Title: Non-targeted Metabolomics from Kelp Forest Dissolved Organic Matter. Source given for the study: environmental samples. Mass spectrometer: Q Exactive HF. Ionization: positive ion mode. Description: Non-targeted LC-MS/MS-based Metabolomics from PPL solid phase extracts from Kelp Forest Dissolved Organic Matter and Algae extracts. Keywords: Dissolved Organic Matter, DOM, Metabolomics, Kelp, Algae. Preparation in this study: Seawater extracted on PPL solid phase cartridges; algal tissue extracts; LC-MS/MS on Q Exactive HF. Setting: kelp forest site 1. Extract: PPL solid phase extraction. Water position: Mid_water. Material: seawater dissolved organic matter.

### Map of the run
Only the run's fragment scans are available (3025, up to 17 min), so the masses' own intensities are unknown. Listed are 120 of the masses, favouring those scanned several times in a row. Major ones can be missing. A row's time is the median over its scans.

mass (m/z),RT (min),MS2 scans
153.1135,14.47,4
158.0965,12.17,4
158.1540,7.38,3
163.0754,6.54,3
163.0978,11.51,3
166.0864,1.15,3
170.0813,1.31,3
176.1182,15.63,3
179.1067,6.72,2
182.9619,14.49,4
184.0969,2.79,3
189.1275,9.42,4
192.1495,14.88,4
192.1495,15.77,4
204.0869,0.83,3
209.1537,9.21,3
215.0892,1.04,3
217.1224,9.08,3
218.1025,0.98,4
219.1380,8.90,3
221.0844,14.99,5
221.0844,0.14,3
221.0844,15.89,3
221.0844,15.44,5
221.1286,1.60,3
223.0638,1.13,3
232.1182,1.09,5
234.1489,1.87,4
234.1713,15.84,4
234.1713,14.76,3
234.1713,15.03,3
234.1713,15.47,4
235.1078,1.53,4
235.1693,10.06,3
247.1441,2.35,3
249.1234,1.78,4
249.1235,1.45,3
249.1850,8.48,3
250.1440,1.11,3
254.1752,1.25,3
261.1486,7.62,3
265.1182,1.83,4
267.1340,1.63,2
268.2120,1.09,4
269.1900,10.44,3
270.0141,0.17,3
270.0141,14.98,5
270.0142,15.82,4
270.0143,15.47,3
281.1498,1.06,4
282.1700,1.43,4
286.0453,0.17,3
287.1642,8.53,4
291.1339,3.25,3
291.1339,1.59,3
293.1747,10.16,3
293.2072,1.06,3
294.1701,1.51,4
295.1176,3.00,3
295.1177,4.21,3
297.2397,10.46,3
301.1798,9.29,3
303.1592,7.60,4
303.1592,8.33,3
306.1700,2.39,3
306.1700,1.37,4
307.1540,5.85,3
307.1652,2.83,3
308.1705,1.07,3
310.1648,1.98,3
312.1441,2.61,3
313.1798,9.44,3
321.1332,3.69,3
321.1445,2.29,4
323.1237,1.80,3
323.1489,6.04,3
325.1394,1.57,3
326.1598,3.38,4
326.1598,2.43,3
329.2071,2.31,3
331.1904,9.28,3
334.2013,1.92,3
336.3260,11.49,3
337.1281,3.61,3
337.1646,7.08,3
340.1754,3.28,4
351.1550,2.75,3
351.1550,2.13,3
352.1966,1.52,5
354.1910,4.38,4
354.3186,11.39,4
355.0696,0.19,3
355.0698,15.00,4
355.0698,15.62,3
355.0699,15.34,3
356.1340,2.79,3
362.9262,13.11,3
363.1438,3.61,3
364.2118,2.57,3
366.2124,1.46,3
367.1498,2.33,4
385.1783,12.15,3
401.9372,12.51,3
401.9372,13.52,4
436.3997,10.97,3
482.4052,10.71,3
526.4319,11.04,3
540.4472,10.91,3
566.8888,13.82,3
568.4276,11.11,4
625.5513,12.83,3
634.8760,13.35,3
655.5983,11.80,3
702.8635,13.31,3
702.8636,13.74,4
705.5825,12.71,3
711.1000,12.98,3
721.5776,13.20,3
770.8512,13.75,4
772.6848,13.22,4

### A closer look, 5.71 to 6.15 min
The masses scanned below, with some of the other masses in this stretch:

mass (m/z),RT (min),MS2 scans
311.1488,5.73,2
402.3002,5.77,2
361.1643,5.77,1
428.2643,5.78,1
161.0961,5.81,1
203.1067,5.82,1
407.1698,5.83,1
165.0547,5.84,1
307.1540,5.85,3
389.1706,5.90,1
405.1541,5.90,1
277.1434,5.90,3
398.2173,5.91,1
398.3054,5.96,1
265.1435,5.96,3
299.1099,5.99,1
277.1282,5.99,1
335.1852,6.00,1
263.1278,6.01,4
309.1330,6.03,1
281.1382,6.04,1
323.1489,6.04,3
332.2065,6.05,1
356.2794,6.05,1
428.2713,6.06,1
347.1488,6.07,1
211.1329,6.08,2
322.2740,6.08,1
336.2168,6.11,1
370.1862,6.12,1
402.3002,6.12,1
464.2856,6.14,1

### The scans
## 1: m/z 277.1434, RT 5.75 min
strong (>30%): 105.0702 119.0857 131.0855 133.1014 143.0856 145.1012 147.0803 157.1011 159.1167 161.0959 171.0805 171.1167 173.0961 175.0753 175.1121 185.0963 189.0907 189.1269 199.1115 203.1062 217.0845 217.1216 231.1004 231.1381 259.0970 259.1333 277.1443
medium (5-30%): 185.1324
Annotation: Ion formula C16H21O4+; adduct and structure open. (p = 1.00).
Fragment ions:
105.0702 C8H9+
119.0857 C9H11+
131.0855 C10H11+
133.1014 C10H13+
143.0856 C11H11+
145.1012 C11H13+
147.0803 C10H11O+
157.1011 C12H13+
159.1167 C12H15+
161.0959 C11H13O+
171.0805 C12H11O+
171.1167 C13H15+
173.0961 C12H13O+
175.0753 C11H11O2+
175.1121 C12H15O+
185.0963 C13H13O+ (loss of C3H8O3)
185.1324 C14H17+ (loss of C2H4O4)
189.0907 C12H13O2+ (loss of C4H8O2)
199.1115 C14H15O+ (loss of C2H6O3)
203.1062 C13H15O2+ (loss of C3H6O2)
231.1381 C15H19O2+ (loss of CH2O2)
259.1333 C16H19O3+ (loss of H2O)
277.1443 C16H21O4+ (precursor)

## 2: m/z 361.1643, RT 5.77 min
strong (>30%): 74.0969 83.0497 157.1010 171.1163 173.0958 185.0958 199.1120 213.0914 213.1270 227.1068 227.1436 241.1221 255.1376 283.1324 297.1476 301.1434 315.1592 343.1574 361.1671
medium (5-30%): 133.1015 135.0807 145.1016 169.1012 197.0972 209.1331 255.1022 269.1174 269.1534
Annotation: Ion C20H25O6+, likely [M+H]+ of C20H24O6; structure open. (p = 0.93).
Fragment ions:
83.0497 C5H7O+
133.1015 C10H13+
135.0807 C9H11O+
145.1016 C11H13+
157.1010 C12H13+
169.1012 C13H13+
171.1163 C13H15+
173.0958 C12H13O+
185.0958 C13H13O+
197.0972 C14H13O+
199.1120 C14H15O+
209.1331 C16H17+
213.0914 C14H13O2+
213.1270 C15H17O+
227.1068 C15H15O2+
227.1436 C16H19O+
241.1221 C16H17O2+
255.1022 C16H15O3+
269.1174 C17H17O3+ (loss of C3H8O3)
269.1534 C18H21O2+ (loss of C2H4O4)
301.1434 C18H21O4+ (loss of C2H4O2)
315.1592 C19H23O4+ (loss of CH2O2)
361.1671 C20H25O6+ (precursor)

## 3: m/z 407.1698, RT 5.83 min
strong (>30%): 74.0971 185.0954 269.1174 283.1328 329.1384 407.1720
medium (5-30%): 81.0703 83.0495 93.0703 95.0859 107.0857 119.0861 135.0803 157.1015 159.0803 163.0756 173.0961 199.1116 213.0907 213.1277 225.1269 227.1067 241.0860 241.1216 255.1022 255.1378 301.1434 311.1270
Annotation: Ion C21H27O8+, likely [M+H]+ of C21H26O8; structure open. (p = 0.90).
Fragment ions:
81.0703 C6H9+
83.0495 C5H7O+
93.0703 C7H9+
95.0859 C7H11+
107.0857 C8H11+
119.0861 C9H11+
135.0803 C9H11O+
157.1015 C12H13+
159.0803 C11H11O+
163.0756 C10H11O2+
173.0961 C12H13O+
199.1116 C14H15O+
213.0907 C14H13O2+
213.1277 C15H17O+
227.1067 C15H15O2+
241.0860 C15H13O3+
255.1022 C16H15O3+
255.1378 C17H19O2+
269.1174 C17H17O3+
283.1328 C18H19O3+
301.1434 C18H21O4+
329.1384 C19H21O5+ (loss of C2H6O3)
407.1720 C21H27O8+ (precursor)

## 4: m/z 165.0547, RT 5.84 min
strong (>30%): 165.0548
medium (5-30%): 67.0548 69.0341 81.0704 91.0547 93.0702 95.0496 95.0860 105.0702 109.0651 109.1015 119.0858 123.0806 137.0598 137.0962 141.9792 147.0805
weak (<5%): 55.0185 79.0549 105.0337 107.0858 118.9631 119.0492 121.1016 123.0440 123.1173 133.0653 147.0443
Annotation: Ion formula probably C9H9O3+. (p = 0.63).
Fragment ions:
55.0185 C3H3O+
67.0548 C5H7+ (loss of C4H2O3)
69.0341 C4H5O+ (loss of C5H4O2)
79.0549 C6H7+ (loss of C3H2O3)
81.0704 C6H9+ (loss of C3O3)
91.0547 C7H7+ (loss of C2H2O3)
93.0702 C7H9+ (loss of C2O3)
95.0496 C6H7O+ (loss of C3H2O2)
105.0337 C7H5O+ (loss of C2H4O2)
109.0651 C7H9O+ (loss of C2O2)
119.0492 C8H7O+ (loss of CH2O2)
123.0440 C7H7O2+ (loss of C2H2O)
137.0598 C8H9O2+ (loss of CO)
147.0443 C9H7O2+ (loss of H2O)
165.0548 C9H9O3+ (precursor)

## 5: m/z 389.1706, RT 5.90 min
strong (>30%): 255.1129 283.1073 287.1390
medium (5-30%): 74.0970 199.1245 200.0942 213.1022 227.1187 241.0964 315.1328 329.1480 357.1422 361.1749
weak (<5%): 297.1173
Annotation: Ion C20H25N2O6+, likely [M+H]+ of C20H24N2O6; structure open. (p = 0.89).
Fragment ions:
74.0970 C4H12N+
199.1245 C13H15N2+
213.1022 C13H13N2O+
227.1187 C14H15N2O+
255.1129 C15H15N2O2+
287.1390 C16H19N2O3+

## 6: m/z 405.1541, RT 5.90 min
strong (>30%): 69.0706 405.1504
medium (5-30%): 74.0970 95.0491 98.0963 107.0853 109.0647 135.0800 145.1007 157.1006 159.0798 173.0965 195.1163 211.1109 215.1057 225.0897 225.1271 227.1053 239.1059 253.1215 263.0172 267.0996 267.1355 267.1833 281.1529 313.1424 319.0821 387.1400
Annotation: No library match. No formula scored well. Small ions: 109.0647 C7H9O+, 98.0963 C6H12N+, 95.0491 C6H7O+, 74.0970 C4H12N+, 69.0706 C5H9+.

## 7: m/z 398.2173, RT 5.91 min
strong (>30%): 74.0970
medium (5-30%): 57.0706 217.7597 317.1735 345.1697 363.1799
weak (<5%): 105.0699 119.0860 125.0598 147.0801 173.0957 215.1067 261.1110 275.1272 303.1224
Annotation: Ion formula probably C20H32NO7+. (p = 0.65).
Fragment ions:
57.0706 C4H9+
105.0699 C8H9+
119.0860 C9H11+
125.0598 C7H9O2+
147.0801 C10H11O+
173.0957 C12H13O+
215.1067 C14H15O2+
345.1697 C20H25O5+ (loss of 2 H2O + NH3)

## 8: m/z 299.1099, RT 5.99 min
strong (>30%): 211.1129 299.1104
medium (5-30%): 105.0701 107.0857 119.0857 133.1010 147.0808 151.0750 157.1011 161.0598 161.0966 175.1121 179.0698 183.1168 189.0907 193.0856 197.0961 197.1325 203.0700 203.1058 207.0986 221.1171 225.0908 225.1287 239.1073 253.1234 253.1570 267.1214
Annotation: Ion formula probably C12H20NaO7+. Another ion of the same compound would help confirm this. (p = 0.83).
Fragment ions:
105.0701 C8H9+
107.0857 C8H11+
119.0857 C9H11+
133.1010 C10H13+
147.0808 C10H11O+
151.0750 C9H11O2+
157.1011 C12H13+
161.0598 C10H9O2+
161.0966 C11H13O+
179.0698 C10H11O3+
193.0856 C11H13O3+
203.0700 C12H11O3+
299.1104 C12H20NaO7+ (precursor)

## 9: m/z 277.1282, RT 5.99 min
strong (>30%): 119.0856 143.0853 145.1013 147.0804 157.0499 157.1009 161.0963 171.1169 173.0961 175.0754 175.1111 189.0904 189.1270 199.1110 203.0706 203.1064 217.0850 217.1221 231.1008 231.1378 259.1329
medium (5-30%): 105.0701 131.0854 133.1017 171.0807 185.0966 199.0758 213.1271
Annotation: Tentatively Triethyl citrate, CCOC(=O)CC(O)(CC(=O)OCC)C(=O)OCC (C12H20O7, [M+H]+).

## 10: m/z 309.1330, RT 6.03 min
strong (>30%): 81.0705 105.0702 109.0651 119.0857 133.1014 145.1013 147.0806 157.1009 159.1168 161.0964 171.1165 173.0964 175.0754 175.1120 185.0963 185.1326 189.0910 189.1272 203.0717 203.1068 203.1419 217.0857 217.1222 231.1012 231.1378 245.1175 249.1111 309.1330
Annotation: Ion C16H21O6+, likely [M+H]+ of C16H20O6; structure open. (p = 0.83).
Fragment ions:
81.0705 C6H9+
105.0702 C8H9+
109.0651 C7H9O+
119.0857 C9H11+
133.1014 C10H13+
145.1013 C11H13+
147.0806 C10H11O+
157.1009 C12H13+
159.1168 C12H15+
161.0964 C11H13O+
171.1165 C13H15+
173.0964 C12H13O+
175.0754 C11H11O2+
175.1120 C12H15O+
185.0963 C13H13O+
185.1326 C14H17+
189.0910 C12H13O2+
189.1272 C13H17O+
203.0717 C12H11O3+
203.1068 C13H15O2+
217.0857 C13H13O3+ (loss of C3H8O3)
217.1222 C14H17O2+ (loss of C2H4O4)
231.1378 C15H19O2+ (loss of CH2O4)
245.1175 C15H17O3+ (loss of CH2O2 + H2O)
309.1330 C16H21O6+ (precursor)

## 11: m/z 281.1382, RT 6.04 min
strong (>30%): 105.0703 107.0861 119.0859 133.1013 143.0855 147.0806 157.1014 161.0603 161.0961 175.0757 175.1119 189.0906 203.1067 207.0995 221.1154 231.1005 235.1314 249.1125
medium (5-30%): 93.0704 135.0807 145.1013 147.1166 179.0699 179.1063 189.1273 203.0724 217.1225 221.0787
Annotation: Ion C15H21O5+, likely [M+H]+ of C15H20O5; structure open. (p = 0.87).
Fragment ions:
93.0704 C7H9+
105.0703 C8H9+
107.0861 C8H11+
119.0859 C9H11+
133.1013 C10H13+
135.0807 C9H11O+
143.0855 C11H11+
145.1013 C11H13+
147.0806 C10H11O+
147.1166 C11H15+
157.1014 C12H13+
161.0603 C10H9O2+
161.0961 C11H13O+
175.0757 C11H11O2+
175.1119 C12H15O+
179.0699 C10H11O3+
179.1063 C11H15O2+
189.0906 C12H13O2+ (loss of C3H8O3)
189.1273 C13H17O+ (loss of C2H4O4)
203.1067 C13H15O2+ (loss of C2H6O3)
217.1225 C14H17O2+ (loss of CH2O2 + H2O)
249.1125 C14H17O4+ (loss of CH4O)

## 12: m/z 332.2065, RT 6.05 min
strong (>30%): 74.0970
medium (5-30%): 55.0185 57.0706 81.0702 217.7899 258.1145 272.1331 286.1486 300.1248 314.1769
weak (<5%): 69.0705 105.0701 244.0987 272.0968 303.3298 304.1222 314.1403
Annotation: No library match. Candidate ion formulas, none certain: C16H30NO6+ 0.21. Small ions: 81.0702 C6H9+, 74.0970 C4H12N+.

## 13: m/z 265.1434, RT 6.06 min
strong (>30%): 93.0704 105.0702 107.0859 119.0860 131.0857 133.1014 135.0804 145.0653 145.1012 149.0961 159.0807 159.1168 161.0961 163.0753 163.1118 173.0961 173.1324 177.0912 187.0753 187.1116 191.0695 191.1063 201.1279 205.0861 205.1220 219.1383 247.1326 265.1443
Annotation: Ion formula C15H21O4+; adduct and structure open. (p = 1.00).
Fragment ions:
93.0704 C7H9+
105.0702 C8H9+
107.0859 C8H11+
119.0860 C9H11+
131.0857 C10H11+
133.1014 C10H13+
135.0804 C9H11O+
145.0653 C10H9O+
145.1012 C11H13+
149.0961 C10H13O+
159.0807 C11H11O+
159.1168 C12H15+
161.0961 C11H13O+
163.0753 C10H11O2+
163.1118 C11H15O+
173.0961 C12H13O+ (loss of C3H8O3)
173.1324 C13H17+ (loss of C2H4O4)
177.0912 C11H13O2+ (loss of C4H8O2)
187.0753 C12H11O2+
187.1116 C13H15O+ (loss of C2H6O3)
191.1063 C12H15O2+ (loss of C3H6O2)
201.1279 C14H17O+ (loss of CH2O2 + H2O)
205.0861 C12H13O3+ (loss of C3H8O)
205.1220 C13H17O2+ (loss of C2H4O2)
219.1383 C14H19O2+ (loss of CH2O2)
247.1326 C15H19O3+ (loss of H2O)
265.1443 C15H21O4+ (precursor)

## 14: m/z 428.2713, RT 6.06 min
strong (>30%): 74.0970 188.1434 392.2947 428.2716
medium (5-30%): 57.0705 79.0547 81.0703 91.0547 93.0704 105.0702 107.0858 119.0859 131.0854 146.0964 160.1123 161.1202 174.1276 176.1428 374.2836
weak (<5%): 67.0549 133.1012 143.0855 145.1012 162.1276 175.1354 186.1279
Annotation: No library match. Candidate ion formulas, none certain: C27H39ClNO+ 0.45. Neutral losses: HCl to 392.2947. Small ions: 174.1276 C12H16N+, 160.1123 C11H14N+, 146.0964 C10H12N+, 131.0854 C10H11+, 119.0859 C9H11+, 107.0858 C8H11+, 105.0702 C8H9+, 93.0704 C7H9+, 91.0547 C7H7+, 81.0703 C6H9+, 79.0547 C6H7+, 74.0970 C4H12N+, 57.0705 C4H9+.

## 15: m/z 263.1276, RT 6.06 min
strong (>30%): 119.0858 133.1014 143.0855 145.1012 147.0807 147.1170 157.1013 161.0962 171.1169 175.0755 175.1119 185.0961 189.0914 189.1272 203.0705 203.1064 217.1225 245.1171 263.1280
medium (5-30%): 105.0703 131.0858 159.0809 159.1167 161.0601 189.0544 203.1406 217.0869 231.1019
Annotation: Ion formula C15H19O4+; adduct and structure open. (p = 1.00).
Fragment ions:
105.0703 C8H9+
119.0858 C9H11+
131.0858 C10H11+
133.1014 C10H13+
143.0855 C11H11+
145.1012 C11H13+
147.0807 C10H11O+
147.1170 C11H15+
157.1013 C12H13+
159.0809 C11H11O+
159.1167 C12H15+
161.0601 C10H9O2+
161.0962 C11H13O+
171.1169 C13H15+ (loss of C2H4O4)
175.0755 C11H11O2+ (loss of C4H8O2)
175.1119 C12H15O+ (loss of C3H4O3)
185.0961 C13H13O+ (loss of C2H6O3)
189.0544 C11H9O3+ (loss of C4H10O)
189.0914 C12H13O2+ (loss of C3H6O2)
189.1272 C13H17O+ (loss of C2H2O3)
203.0705 C12H11O3+ (loss of C3H8O)
203.1064 C13H15O2+ (loss of C2H4O2)
217.0869 C13H13O3+ (loss of C2H6O)
217.1225 C14H17O2+ (loss of CH2O2)
231.1019 C14H15O3+ (loss of CH4O)
245.1171 C15H17O3+ (loss of H2O)
263.1280 C15H19O4+ (precursor)

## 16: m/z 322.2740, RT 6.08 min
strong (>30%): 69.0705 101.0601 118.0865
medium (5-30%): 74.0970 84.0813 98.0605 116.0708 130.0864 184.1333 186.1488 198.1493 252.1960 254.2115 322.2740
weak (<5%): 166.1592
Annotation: Ion C20H36NO2+, likely [M+H]+ of C20H35NO2; structure open. (p = 0.85).
Fragment ions:
69.0705 C5H9+
74.0970 C4H12N+
84.0813 C5H10N+
98.0605 C5H8NO+
101.0601 C5H9O2+
116.0708 C5H10NO2+
118.0865 C5H12NO2+
130.0864 C6H12NO2+
166.1592 C11H20N+
184.1333 C10H18NO2+
186.1488 C10H20NO2+
198.1493 C11H20NO2+
252.1960 C15H26NO2+ (loss of C5H10)
254.2115 C15H28NO2+ (loss of C5H8)
322.2740 C20H36NO2+ (precursor)

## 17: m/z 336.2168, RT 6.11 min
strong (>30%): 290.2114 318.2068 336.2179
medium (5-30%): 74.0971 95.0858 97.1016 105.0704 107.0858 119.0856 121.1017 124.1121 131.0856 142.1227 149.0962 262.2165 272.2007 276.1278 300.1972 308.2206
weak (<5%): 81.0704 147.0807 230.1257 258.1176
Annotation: Ion formula C19H30NO4+; adduct and structure open. (p = 1.00).
Fragment ions:
74.0971 C4H12N+
81.0704 C6H9+
95.0858 C7H11+
97.1016 C7H13+
105.0704 C8H9+
107.0858 C8H11+
119.0856 C9H11+
121.1017 C9H13+
124.1121 C8H14N+
131.0856 C10H11+
142.1227 C8H16NO+
147.0807 C10H11O+
149.0962 C10H13O+
262.2165 C17H28NO+ (loss of C2H2O3)
272.2007 C18H26NO+ (loss of CH2O2 + H2O)
290.2114 C18H28NO2+ (loss of CH2O2)
300.1972 C19H26NO2+ (loss of 2 H2O)
318.2068 C19H28NO3+ (loss of H2O)
336.2179 C19H30NO4+ (precursor)

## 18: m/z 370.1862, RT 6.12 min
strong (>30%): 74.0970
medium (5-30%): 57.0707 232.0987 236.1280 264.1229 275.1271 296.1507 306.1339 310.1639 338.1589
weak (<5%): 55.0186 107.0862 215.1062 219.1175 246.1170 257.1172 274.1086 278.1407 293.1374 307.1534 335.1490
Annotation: Ion formula C18H28NO7+; adduct and structure open. (p = 0.98).
Fragment ions:
55.0186 C3H3O+
57.0707 C4H9+
107.0862 C8H11+
219.1175 C17H15+
236.1280 C13H18NO3+
257.1172 C16H17O3+
264.1229 C14H18NO4+
274.1086 C15H16NO4+
296.1507 C15H22NO5+ (loss of C3H6O2)
306.1339 C16H20NO5+
335.1490 C18H23O6+ (loss of H2O + NH3)

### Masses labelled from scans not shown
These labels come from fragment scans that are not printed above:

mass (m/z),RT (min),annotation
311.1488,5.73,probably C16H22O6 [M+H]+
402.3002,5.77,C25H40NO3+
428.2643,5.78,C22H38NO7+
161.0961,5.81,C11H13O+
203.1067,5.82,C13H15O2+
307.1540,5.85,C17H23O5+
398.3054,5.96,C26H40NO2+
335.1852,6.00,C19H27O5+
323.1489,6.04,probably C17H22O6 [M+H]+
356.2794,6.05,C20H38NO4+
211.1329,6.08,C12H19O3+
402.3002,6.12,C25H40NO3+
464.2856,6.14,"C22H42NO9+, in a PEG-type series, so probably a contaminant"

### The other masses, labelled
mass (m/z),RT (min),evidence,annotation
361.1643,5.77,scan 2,probably C20H24O6 [M+H]+
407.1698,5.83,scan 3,probably C21H26O8 [M+H]+
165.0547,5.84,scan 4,tentatively C9H9O3+
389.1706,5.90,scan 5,probably C20H24N2O6 [M+H]+
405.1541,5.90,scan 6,unknown
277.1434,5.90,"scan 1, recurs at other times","C16H21O4+ (perhaps background, or a peak's tail)"
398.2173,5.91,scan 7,tentatively C20H32NO7+
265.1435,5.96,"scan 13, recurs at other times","C15H21O4+ (perhaps background, or a peak's tail)"
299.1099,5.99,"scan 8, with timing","probably [M+Na]+ of the molecule that gives 277.1282 (tentatively Triethyl citrate), usually a lab contaminant"
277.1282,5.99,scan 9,"tentatively Triethyl citrate, C12H20O7 [M+H]+, usually a lab contaminant"
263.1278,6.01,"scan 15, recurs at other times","C15H19O4+ (perhaps background, or a peak's tail)"
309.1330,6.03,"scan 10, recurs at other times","probably C16H20O6 [M+H]+ (perhaps background, or a peak's tail)"
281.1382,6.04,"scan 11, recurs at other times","probably C15H20O5 [M+H]+ (perhaps background, or a peak's tail)"
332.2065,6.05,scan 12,unknown
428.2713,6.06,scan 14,unknown
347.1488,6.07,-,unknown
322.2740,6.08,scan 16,probably C20H35NO2 [M+H]+
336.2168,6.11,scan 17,C19H30NO4+
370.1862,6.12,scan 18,C18H28NO7+

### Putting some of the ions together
- At 5.99 min, 2 masses probably come from one molecule, tentatively Triethyl citrate (C12H20O7), usually a lab contaminant: 277.1282 [M+H]+ and 299.1099 [M+Na]+.